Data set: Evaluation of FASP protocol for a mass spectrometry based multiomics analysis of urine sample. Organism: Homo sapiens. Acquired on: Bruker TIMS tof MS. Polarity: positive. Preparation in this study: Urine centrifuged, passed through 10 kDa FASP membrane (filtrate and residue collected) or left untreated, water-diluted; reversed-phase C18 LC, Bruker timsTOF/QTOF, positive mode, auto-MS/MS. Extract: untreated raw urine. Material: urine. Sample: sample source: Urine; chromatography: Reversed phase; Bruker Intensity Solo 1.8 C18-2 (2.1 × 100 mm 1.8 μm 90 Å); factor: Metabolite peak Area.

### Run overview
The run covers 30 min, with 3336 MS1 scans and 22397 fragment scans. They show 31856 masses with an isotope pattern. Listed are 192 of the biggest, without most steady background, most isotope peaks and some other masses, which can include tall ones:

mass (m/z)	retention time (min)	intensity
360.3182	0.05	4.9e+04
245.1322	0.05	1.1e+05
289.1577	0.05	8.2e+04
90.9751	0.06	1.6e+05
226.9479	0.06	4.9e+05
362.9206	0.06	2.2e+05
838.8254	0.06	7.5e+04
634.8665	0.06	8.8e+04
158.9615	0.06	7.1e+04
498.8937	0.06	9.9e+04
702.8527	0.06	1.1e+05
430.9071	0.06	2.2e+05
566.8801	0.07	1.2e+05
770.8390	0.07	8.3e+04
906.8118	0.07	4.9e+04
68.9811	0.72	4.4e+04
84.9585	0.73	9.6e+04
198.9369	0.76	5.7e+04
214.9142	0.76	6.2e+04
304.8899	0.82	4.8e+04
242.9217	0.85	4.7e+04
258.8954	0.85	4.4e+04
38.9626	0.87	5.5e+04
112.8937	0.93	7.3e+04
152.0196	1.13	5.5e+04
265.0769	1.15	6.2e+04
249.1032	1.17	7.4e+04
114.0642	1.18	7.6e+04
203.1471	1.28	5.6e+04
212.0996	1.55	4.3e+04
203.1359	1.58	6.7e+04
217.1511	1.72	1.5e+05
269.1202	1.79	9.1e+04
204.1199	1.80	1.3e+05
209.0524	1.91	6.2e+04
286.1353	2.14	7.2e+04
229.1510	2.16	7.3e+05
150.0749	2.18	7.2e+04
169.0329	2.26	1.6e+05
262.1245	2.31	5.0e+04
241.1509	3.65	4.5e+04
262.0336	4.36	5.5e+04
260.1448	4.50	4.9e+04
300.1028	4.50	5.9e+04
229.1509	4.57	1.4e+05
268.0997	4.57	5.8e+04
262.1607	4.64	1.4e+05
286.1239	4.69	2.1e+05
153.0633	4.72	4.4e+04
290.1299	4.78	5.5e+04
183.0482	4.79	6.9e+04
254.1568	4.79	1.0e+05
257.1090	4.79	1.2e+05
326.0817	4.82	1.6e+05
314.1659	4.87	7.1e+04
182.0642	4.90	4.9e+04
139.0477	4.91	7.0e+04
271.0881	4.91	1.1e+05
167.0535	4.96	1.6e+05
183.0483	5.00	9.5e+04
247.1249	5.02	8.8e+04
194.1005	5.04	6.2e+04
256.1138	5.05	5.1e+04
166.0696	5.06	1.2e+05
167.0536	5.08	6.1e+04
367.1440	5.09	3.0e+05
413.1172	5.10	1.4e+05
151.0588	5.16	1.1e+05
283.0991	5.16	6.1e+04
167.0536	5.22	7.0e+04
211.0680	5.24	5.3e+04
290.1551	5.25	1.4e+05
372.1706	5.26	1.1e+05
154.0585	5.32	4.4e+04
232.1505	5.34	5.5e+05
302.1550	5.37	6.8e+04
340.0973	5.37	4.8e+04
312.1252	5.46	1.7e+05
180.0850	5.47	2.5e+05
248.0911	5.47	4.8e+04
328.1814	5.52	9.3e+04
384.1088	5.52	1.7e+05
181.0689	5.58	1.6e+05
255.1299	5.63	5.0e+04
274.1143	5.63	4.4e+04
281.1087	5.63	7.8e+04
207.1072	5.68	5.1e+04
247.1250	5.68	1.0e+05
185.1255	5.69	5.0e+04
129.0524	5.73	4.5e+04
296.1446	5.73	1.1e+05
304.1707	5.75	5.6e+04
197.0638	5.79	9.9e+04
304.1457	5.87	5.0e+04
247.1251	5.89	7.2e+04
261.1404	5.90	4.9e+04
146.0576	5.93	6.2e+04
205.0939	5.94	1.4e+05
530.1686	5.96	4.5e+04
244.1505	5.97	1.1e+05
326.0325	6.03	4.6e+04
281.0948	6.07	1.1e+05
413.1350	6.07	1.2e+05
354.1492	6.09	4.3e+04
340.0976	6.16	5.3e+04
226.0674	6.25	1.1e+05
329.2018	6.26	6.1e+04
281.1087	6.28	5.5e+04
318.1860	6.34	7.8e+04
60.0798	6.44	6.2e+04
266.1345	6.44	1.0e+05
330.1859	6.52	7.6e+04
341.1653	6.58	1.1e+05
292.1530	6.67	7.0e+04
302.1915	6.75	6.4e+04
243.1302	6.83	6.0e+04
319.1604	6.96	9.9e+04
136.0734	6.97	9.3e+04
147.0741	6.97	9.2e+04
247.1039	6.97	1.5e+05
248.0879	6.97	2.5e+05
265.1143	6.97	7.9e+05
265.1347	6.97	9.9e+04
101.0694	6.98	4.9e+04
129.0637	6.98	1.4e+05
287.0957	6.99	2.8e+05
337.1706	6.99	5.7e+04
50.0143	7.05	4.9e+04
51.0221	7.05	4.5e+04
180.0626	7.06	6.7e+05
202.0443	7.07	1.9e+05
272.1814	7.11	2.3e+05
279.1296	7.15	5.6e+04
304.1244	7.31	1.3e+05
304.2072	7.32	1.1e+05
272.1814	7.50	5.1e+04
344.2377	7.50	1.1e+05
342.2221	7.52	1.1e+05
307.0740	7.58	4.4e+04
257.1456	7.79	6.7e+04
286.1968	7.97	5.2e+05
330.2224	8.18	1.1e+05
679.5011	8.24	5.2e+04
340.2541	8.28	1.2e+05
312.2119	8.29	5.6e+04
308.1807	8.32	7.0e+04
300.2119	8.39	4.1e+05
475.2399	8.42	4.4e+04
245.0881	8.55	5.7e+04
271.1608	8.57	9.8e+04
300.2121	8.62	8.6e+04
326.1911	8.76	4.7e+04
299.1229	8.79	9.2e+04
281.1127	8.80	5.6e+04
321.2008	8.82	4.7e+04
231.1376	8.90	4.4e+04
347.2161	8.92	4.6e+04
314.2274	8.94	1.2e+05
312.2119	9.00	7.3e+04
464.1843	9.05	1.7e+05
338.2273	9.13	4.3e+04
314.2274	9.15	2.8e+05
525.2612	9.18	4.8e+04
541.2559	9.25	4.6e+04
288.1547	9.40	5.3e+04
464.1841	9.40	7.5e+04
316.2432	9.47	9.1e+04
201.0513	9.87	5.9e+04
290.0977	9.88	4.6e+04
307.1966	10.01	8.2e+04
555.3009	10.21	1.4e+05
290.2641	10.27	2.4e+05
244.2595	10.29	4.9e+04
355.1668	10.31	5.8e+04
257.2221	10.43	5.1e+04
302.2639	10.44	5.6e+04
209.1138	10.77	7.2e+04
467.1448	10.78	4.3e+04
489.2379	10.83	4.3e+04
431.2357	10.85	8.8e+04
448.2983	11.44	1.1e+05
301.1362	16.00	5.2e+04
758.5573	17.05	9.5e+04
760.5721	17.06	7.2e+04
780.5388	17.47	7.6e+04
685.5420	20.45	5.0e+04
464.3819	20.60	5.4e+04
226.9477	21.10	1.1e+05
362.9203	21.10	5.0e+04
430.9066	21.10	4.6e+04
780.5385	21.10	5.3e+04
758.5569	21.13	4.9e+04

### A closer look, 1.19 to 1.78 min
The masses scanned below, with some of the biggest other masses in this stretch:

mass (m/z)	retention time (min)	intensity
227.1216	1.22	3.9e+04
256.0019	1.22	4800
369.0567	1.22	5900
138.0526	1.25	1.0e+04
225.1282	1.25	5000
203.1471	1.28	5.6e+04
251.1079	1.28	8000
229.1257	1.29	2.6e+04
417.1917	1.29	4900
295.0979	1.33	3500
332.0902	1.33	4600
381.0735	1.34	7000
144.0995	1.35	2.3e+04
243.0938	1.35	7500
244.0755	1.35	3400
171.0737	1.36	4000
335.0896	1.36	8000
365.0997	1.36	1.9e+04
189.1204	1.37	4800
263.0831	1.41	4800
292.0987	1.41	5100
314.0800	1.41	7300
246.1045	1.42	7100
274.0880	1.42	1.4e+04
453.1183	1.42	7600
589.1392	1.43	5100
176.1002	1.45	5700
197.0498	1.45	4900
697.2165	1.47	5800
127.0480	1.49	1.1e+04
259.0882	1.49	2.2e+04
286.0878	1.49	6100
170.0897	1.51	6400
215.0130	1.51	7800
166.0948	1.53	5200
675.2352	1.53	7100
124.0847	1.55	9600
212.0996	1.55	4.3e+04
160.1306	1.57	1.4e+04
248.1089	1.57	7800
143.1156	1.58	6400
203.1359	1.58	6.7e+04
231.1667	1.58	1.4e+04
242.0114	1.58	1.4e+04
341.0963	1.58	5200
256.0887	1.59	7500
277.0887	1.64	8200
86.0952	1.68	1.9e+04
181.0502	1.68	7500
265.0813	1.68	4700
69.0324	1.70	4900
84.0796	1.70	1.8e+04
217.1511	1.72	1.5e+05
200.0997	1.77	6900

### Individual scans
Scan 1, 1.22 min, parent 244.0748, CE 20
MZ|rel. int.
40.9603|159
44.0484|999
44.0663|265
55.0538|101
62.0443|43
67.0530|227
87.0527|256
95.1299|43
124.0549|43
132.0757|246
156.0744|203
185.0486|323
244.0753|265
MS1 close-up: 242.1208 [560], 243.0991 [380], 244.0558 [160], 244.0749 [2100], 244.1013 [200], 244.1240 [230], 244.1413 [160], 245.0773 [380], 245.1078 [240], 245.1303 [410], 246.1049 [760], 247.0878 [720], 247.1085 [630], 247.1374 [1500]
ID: By mass alone: 55.0538 C4H7+, 44.0484 C2H6N+.

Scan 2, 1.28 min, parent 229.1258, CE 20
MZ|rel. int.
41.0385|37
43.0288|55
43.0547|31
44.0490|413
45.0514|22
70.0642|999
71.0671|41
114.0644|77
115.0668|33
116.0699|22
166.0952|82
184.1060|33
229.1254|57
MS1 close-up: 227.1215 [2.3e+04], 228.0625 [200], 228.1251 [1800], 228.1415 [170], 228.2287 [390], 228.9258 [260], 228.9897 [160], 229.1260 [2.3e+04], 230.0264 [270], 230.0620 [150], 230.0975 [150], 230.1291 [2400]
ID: Likely formula C9H16N4O3 ([M+H]+, ion C9H17N4O3+).
Assigned peaks:
  166.0952: C8H12N3O+ (CH5NO2 lost)
  114.0644: C4H8N3O+
  70.0642: C4H8N+
  44.0490: C2H6N+
Candidates for C9H16N4O3 [M+H]+, with the chance of each:
  CC1NC(=NCCCC(N)C(=O)O)N=C1O 23%
  CN1CC(=O)NC1=NCCCC(N)C(=O)O (in silico) 5%
  CC1N=C(NC(CCCN)C(=O)O)NC1=O 4%
  something else 68%

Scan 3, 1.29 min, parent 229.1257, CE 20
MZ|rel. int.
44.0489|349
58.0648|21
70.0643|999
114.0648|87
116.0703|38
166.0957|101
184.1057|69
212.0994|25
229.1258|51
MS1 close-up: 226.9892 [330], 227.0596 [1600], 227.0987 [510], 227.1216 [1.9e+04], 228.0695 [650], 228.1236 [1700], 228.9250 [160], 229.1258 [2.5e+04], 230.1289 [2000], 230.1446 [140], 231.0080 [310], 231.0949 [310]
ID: Likely formula C9H16N4O3 ([M+H]+, ion C9H17N4O3+).
Assigned peaks:
  229.1258: precursor
  184.1057: C8H14N3O2+ (CH3NO lost)
  166.0957: C8H12N3O+ (CH5NO2 lost)
  114.0648: C4H8N3O+
  70.0643: C4H8N+
  44.0489: C2H6N+
Candidates for C9H16N4O3 [M+H]+, with the chance of each:
  CC1NC(=NCCCC(N)C(=O)O)N=C1O 23%
  CN1CC(=O)NC1=NCCCC(N)C(=O)O (in silico) 5%
  CC1N=C(NC(CCCN)C(=O)O)NC1=O 4%
  something else 68%

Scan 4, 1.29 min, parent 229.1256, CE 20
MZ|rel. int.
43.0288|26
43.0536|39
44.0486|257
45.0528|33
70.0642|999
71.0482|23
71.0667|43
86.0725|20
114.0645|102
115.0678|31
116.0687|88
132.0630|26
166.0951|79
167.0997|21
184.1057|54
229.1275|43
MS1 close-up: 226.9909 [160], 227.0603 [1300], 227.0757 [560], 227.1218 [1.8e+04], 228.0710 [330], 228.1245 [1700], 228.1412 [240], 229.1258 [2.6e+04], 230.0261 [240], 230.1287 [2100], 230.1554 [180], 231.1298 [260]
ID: Likely formula C9H16N4O3 ([M+H]+, ion C9H17N4O3+). Likely class: Carboxylic acids and derivatives.
Assigned peaks:
  229.1275: precursor
  184.1057: C8H14N3O2+ (CH3NO lost)
  166.0951: C8H12N3O+ (CH5NO2 lost)
  114.0645: C4H8N3O+
  70.0642: C4H8N+
  44.0486: C2H6N+
Candidates for C9H16N4O3 [M+H]+, with the chance of each:
  CC1NC(=NCCCC(N)C(=O)O)N=C1O 23%
  CN1CC(=O)NC1=NCCCC(N)C(=O)O (in silico) 5%
  CC1N=C(NC(CCCN)C(=O)O)NC1=O 4%
  something else 68%

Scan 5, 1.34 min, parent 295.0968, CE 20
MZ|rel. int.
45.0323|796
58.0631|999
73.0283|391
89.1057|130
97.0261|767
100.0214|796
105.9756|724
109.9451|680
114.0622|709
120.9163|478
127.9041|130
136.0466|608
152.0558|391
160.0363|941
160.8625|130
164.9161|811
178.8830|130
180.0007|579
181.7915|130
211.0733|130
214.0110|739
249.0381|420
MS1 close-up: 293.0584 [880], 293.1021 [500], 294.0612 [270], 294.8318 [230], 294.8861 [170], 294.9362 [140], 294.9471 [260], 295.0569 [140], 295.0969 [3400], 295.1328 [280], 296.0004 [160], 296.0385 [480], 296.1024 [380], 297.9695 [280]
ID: By mass alone: 89.1057 C4H13N2+, 73.0283 C3H5O2+, 58.0631 C3H8N+, 45.0323 C2H5O+.

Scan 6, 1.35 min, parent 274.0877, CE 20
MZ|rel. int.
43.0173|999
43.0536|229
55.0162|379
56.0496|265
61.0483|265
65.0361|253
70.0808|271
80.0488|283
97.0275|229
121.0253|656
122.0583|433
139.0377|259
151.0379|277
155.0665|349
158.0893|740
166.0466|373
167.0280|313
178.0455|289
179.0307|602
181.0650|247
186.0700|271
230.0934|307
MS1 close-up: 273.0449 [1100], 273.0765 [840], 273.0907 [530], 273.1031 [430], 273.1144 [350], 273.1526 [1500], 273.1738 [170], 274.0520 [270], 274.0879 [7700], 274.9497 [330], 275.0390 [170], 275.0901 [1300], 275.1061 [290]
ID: Likely formula C11H17NO8 ([M+H-H2O]+, ion C11H16NO7+). A better scan would help confirm this.
Assigned peaks:
  151.0379: C8H7O3+
  139.0377: C7H7O3+
  122.0583: C7H8NO+
  97.0275: C5H5O2+
  80.0488: C5H6N+
  56.0496: C3H6N+
  55.0162: C3H3O+
  43.0536: C3H7+
  43.0173: C2H3O+
Candidates for C11H17NO8 [M+H-H2O]+, with the chance of each:
  5-N-Acetyl-2-deoxy-2,3-didehydro-neuraminic acid, CC(=O)NC1C(O)C=C(C(=O)O)OC1C(O)C(O)CO 36%
  something else 64%

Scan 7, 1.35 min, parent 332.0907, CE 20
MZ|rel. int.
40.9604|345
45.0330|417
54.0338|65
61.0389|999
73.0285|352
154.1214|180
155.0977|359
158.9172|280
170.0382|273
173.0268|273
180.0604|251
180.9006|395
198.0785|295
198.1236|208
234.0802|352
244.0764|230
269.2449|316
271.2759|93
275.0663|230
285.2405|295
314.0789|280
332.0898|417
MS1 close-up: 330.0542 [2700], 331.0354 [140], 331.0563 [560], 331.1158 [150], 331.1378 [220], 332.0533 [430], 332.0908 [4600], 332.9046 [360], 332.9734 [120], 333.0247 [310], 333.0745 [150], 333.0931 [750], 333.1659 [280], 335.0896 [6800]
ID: Precursor loses H2O to 314.0789, C6H10O5 to 170.0382. By mass alone: 73.0285 C3H5O2+, 54.0338 C3H4N+, 45.0330 C2H5O+.

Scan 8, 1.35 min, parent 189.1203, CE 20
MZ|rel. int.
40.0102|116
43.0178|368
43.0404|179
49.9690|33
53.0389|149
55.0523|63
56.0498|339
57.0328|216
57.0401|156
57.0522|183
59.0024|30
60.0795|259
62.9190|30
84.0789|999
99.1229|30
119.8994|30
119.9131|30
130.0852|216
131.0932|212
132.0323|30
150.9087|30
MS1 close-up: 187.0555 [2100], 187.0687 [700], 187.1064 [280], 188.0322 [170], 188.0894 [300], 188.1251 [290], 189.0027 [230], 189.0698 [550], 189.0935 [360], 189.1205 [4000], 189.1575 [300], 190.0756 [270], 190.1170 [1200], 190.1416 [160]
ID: Likely formula C8H16N2O3 ([M+H]+, ion C8H17N2O3+). Likely class: Carboxylic acids and derivatives.
Assigned peaks:
  130.0852: C6H12NO2+ (C2H5NO lost)
  84.0789: C5H10N+
  60.0795: C3H10N+
  57.0328: C3H5O+
  56.0498: C3H6N+
  55.0523: C4H7+
  53.0389: C4H5+
  43.0178: C2H3O+
Candidates for C8H16N2O3 [M+H]+, with the chance of each:
  N-alpha-acetyllysine, CC(=O)NC(CCCCN)C(=O)O 39%
  something else 61%

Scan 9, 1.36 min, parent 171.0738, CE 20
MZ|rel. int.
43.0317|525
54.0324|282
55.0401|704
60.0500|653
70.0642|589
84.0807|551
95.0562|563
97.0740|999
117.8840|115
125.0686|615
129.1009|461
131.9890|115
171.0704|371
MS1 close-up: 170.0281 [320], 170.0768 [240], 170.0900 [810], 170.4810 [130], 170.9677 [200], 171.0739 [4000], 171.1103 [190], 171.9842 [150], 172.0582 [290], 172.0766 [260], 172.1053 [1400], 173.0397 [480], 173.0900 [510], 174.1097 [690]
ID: Precursor loses CH2O2 to 125.0686, C2H2O3 to 97.0740. By mass alone: 70.0642 C4H8N+, 54.0324 C3H4N+.

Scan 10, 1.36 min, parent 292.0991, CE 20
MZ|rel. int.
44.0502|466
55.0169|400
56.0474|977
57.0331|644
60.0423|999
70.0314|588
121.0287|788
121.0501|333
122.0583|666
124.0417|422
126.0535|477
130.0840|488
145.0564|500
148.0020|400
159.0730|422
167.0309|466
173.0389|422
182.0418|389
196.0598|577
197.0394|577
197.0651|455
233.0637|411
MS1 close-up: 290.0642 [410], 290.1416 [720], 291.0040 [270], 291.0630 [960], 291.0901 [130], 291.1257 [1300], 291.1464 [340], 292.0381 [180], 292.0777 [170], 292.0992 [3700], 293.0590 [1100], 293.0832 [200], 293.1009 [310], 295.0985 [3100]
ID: Tentative composition C11H18NO8+. This ion alone may not settle the call.
Assigned peaks:
  233.0637: C9H13O7+ (C2H5NO lost)
  197.0651: C6H13O7+ (C5H5NO lost)
  196.0598: C9H10NO4+
  130.0840: C6H12NO2+
  126.0535: C6H8NO2+
  122.0583: C7H8NO+
  121.0501: C4H9O4+
  121.0287: C7H5O2+
  60.0423: C2H6NO+
  57.0331: C3H5O+
  56.0474: C3H6N+
  55.0169: C3H3O+
  44.0502: C2H6N+

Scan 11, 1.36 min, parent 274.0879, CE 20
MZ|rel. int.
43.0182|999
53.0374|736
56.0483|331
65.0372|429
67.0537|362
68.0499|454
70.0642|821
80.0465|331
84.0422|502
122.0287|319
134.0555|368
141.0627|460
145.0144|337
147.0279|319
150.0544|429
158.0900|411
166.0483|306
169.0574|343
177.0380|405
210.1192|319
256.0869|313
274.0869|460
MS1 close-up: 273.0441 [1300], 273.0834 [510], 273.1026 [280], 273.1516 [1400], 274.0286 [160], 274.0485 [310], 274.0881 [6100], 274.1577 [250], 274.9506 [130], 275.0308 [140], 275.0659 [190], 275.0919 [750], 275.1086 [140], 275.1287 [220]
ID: Likely formula C11H17NO8 ([M+H-H2O]+, ion C11H16NO7+). A better scan would help confirm this.
Assigned peaks:
  177.0380: C6H9O6+ (C5H7NO lost)
  166.0483: C8H8NO3+
  150.0544: C8H8NO2+
  147.0279: C5H7O5+
  84.0422: C4H6NO+
  70.0642: C4H8N+
  68.0499: C4H6N+
  67.0537: C5H7+
  65.0372: C5H5+
  56.0483: C3H6N+
  53.0374: C4H5+
  43.0182: C2H3O+
Candidates for C11H17NO8 [M+H-H2O]+, with the chance of each:
  5-N-Acetyl-2-deoxy-2,3-didehydro-neuraminic acid, CC(=O)NC1C(O)C=C(C(=O)O)OC1C(O)C(O)CO 36%
  something else 64%

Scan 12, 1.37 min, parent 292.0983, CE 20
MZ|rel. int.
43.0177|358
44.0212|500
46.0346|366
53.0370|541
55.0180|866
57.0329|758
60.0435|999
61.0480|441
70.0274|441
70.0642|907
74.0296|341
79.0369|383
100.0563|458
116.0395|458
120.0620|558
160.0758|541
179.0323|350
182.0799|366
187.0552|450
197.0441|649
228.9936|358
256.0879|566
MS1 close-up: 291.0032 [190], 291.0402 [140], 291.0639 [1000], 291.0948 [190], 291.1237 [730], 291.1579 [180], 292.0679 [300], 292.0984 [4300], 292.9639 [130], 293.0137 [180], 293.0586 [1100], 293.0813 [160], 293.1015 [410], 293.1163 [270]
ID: By mass alone: 79.0369 C2H7O3+, 70.0642 C4H8N+, 70.0274 C3H4NO+, 60.0435 C2H6NO+, 57.0329 C3H5O+, 55.0180 C3H3O+, 43.0177 C2H3O+.

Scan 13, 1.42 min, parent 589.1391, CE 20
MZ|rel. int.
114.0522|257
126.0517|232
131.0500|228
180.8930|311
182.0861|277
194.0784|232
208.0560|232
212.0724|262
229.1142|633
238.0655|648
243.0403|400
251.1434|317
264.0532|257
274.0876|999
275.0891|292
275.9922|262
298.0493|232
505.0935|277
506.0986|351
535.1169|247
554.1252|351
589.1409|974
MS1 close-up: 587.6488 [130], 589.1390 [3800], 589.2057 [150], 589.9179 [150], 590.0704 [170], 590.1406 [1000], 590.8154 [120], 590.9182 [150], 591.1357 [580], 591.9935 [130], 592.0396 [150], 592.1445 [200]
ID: No annotation.

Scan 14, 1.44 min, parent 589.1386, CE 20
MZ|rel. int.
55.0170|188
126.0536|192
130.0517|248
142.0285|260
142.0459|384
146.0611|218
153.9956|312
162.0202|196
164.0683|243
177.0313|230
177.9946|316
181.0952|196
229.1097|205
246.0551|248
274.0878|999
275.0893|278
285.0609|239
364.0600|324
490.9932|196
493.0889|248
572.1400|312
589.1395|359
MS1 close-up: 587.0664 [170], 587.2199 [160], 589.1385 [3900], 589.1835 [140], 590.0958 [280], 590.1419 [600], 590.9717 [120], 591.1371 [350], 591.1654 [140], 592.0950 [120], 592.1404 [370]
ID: By mass alone: 55.0170 C3H3O+.

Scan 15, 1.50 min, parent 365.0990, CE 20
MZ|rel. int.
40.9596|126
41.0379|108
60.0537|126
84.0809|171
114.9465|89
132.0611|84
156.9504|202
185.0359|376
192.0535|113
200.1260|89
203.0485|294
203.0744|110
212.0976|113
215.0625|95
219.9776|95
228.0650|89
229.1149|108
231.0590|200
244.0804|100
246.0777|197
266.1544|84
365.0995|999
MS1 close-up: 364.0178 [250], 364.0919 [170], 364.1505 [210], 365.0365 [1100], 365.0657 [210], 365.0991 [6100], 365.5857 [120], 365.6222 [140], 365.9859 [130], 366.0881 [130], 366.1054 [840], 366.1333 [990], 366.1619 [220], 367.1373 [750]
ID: Precursor loses C6H10O5 to 203.0485, C6H12O6 to 185.0359. By mass alone: 84.0809 C5H10N+, 41.0379 C3H5+.

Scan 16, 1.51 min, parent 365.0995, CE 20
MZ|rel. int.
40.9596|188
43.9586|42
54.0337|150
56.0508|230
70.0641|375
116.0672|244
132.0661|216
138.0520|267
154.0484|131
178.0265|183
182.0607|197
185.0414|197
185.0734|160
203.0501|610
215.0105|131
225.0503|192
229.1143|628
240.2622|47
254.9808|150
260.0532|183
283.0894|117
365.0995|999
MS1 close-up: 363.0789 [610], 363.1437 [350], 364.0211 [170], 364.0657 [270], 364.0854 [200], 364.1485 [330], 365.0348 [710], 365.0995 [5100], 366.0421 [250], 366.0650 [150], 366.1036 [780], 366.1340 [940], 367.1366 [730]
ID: Precursor loses C6H10O5 to 203.0501. By mass alone: 70.0641 C4H8N+, 56.0508 C3H6N+, 54.0337 C3H4N+. Ranked ion formulas (unconfirmed): C13H21N2O8S+, score 0.15.

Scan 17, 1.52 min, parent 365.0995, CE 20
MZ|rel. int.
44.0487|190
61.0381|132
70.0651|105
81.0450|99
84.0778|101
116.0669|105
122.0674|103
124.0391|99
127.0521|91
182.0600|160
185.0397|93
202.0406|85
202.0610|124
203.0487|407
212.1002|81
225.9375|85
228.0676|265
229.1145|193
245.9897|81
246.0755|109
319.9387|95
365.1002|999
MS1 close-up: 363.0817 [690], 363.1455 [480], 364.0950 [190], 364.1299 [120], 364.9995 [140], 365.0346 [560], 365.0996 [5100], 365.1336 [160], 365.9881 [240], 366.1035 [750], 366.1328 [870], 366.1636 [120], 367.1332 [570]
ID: Precursor loses C6H10O5 to 203.0487, C6H12O6 to 185.0397. By mass alone: 81.0450 C4H5N2+, 70.0651 C4H8N+, 44.0487 C2H6N+.

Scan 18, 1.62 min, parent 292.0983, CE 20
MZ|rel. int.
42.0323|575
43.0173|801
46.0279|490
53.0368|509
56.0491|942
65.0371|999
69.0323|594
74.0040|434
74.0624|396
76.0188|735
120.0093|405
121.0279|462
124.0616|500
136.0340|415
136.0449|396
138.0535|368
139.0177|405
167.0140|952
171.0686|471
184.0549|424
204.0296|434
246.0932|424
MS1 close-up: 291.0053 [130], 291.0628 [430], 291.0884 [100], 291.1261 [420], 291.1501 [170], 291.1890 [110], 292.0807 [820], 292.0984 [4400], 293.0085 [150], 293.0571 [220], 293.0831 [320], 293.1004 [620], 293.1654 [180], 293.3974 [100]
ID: Precursor loses CH2O2 to 246.0932. Ranked ion formulas (unconfirmed): C15H18NO3S+, score 0.73. Top candidate: [M+H]+ of C15H17NO3S. If C15H18NO3S+: peaks explained: 246.0932 C14H16NOS+, 167.0140 C8H7O2S+, 138.0535 C7H8NO2+, 121.0279 C7H5O2+, 69.0323 C4H5O+, 65.0371 C5H5+, 56.0491 C3H6N+, 53.0368 C4H5+, 46.0279 CH4NO+, 43.0173 C2H3O+, 42.0323 C2H4N+.

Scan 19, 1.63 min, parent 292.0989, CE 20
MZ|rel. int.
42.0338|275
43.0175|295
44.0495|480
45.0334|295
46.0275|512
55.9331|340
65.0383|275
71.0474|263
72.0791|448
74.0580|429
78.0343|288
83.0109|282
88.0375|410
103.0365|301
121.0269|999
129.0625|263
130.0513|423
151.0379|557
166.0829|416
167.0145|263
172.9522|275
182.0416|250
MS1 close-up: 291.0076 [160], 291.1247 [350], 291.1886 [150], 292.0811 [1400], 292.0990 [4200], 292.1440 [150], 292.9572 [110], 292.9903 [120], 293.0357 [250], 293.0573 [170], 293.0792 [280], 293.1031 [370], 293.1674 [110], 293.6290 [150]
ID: The ion is C11H18NO8+. May be an in-source fragment.
Assigned peaks:
  151.0379: C8H7O3+
  121.0269: C7H5O2+
  88.0375: C3H6NO2+
  83.0109: C4H3O2+
  78.0343: C5H4N+
  74.0580: C3H8NO+
  72.0791: C4H10N+
  71.0474: C4H7O+
  65.0383: C5H5+
  46.0275: CH4NO+
  45.0334: C2H5O+
  44.0495: C2H6N+
  43.0175: C2H3O+
  42.0338: C2H4N+

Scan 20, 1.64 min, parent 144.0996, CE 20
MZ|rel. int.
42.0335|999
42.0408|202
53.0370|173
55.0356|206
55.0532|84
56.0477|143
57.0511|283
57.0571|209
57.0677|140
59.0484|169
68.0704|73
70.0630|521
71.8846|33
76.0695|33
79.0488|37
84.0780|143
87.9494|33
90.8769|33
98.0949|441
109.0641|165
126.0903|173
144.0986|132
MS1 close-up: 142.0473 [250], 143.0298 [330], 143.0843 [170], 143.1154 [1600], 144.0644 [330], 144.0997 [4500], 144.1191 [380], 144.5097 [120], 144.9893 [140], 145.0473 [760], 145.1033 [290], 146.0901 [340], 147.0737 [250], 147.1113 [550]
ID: Tentative composition C7H14NO2+.
Assigned peaks:
  126.0903: C7H12NO+ (H2O lost)
  109.0641: C7H9O+ (H2O + NH3 lost)
  98.0949: C6H12N+ (CH2O2 lost)
  70.0630: C4H8N+ (C3H6O2 lost)
  59.0484: C3H7O+ (C4H7NO lost)
  57.0677: C4H9+ (C3H5NO2 lost)
  56.0477: C3H6N+ (C4H8O2 lost)
  55.0532: C4H7+ (C3H7NO2 lost)
  53.0370: C4H5+ (C3H9NO2 lost)
  42.0335: C2H4N+

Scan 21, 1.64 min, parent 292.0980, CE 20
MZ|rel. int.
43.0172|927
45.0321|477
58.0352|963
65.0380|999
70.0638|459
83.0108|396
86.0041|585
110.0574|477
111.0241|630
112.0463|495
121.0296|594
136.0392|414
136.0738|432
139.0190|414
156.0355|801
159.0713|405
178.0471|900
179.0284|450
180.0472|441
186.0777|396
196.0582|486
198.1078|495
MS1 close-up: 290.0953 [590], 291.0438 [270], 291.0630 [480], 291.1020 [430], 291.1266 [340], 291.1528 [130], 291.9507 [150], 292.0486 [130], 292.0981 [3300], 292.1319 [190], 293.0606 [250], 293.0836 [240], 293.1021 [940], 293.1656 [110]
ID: By mass alone: 70.0638 C4H8N+, 45.0321 C2H5O+, 43.0172 C2H3O+.

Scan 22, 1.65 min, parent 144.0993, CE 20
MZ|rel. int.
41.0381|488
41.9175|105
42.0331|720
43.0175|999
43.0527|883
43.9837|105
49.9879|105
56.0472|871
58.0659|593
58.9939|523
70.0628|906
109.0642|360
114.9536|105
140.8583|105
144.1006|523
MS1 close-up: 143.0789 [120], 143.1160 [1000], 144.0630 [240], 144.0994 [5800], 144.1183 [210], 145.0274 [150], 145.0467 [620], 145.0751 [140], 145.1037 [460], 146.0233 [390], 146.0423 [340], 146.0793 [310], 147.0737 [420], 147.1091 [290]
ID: The ion is C7H14NO2+. Likely class: Carboxylic acids and derivatives. A better scan would help confirm this.
Assigned peaks:
  144.1006: precursor
  109.0642: C7H9O+ (H2O + NH3 lost)
  58.0659: C3H8N+ (C4H6O2 lost)
  43.0527: C3H7+
  43.0175: C2H3O+
  42.0331: C2H4N+
  41.0381: C3H5+

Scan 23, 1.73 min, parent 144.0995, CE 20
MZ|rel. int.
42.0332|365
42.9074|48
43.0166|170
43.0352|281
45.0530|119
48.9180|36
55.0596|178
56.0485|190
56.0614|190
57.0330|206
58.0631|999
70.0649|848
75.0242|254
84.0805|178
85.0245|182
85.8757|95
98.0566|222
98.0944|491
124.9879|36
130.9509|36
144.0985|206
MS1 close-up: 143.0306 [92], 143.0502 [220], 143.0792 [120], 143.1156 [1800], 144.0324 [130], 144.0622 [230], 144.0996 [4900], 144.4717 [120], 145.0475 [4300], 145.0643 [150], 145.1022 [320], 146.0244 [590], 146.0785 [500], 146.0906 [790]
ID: Tentative composition C7H14NO2+.
Assigned peaks:
  98.0944: C6H12N+ (CH2O2 lost)
  84.0805: C5H10N+ (C2H4O2 lost)
  70.0649: C4H8N+ (C3H6O2 lost)
  58.0631: C3H8N+ (C4H6O2 lost)
  57.0330: C3H5O+ (C4H9NO lost)
  56.0485: C3H6N+ (C4H8O2 lost)
  43.0166: C2H3O+
  42.0332: C2H4N+

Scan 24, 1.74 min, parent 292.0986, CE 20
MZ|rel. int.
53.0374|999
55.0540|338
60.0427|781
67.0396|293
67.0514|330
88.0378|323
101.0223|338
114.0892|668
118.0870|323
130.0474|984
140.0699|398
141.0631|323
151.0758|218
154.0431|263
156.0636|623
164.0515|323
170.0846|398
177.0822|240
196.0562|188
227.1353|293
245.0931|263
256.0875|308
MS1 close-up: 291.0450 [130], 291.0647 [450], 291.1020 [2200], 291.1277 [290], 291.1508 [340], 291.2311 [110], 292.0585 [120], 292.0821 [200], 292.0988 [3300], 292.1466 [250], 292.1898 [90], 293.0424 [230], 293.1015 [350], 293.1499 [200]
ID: Precursor loses C6H10O5 to 130.0474. By mass alone: 118.0870 C5H12NO2+, 88.0378 C3H6NO2+, 60.0427 C2H6NO+, 55.0540 C4H7+.

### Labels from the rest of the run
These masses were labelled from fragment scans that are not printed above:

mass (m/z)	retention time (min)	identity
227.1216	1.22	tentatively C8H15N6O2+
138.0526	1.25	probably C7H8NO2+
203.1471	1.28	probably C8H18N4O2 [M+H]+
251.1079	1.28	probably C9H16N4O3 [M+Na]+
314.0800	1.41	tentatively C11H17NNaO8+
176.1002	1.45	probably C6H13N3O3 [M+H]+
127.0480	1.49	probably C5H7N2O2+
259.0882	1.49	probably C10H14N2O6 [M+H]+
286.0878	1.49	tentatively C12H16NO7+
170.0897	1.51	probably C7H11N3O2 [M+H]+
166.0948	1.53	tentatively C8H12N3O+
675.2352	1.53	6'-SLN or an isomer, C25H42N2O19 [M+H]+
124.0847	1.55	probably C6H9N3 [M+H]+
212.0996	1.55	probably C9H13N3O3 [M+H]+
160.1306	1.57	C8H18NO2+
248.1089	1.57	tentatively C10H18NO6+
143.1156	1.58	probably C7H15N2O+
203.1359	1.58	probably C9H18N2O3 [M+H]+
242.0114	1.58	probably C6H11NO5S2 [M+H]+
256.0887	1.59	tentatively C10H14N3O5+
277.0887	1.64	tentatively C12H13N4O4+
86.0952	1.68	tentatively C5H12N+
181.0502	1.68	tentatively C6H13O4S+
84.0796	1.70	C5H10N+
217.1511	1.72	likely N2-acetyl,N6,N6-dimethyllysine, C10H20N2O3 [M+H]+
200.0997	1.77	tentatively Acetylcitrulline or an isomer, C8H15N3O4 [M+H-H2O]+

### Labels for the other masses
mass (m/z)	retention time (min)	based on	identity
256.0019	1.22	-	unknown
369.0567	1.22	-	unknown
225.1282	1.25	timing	probably [M+Na]+ of the molecule that gives 203.1471 (C8H18N4O2)
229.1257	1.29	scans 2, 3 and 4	probably C9H16N4O3 [M+H]+
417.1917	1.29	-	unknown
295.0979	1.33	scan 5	unknown
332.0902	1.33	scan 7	unknown
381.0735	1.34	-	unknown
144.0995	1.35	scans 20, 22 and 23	tentatively C7H14NO2+
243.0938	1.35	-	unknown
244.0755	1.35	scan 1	unknown
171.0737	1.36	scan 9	unknown
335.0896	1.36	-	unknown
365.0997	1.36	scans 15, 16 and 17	unknown
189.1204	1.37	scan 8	probably C8H16N2O3 [M+H]+
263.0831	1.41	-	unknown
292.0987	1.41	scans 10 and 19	tentatively C11H18NO8+
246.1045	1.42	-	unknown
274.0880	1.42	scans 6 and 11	probably C11H17NO8 [M+H-H2O]+
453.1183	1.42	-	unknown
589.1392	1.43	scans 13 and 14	unknown
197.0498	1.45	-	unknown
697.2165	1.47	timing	probably [M+Na]+ of the molecule that gives 675.2352 (6'-SLN or an isomer)
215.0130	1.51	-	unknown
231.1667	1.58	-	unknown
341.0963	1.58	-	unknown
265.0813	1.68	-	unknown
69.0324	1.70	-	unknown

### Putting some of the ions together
- At 1.28 min, 2 masses probably come from one molecule, C8H18N4O2: 203.1471 [M+H]+ and 225.1282 [M+Na]+.
- At 1.53 min, 2 masses probably come from one molecule, 6'-SLN or an isomer (C25H42N2O19): 675.2352 [M+H]+ and 697.2165 [M+Na]+.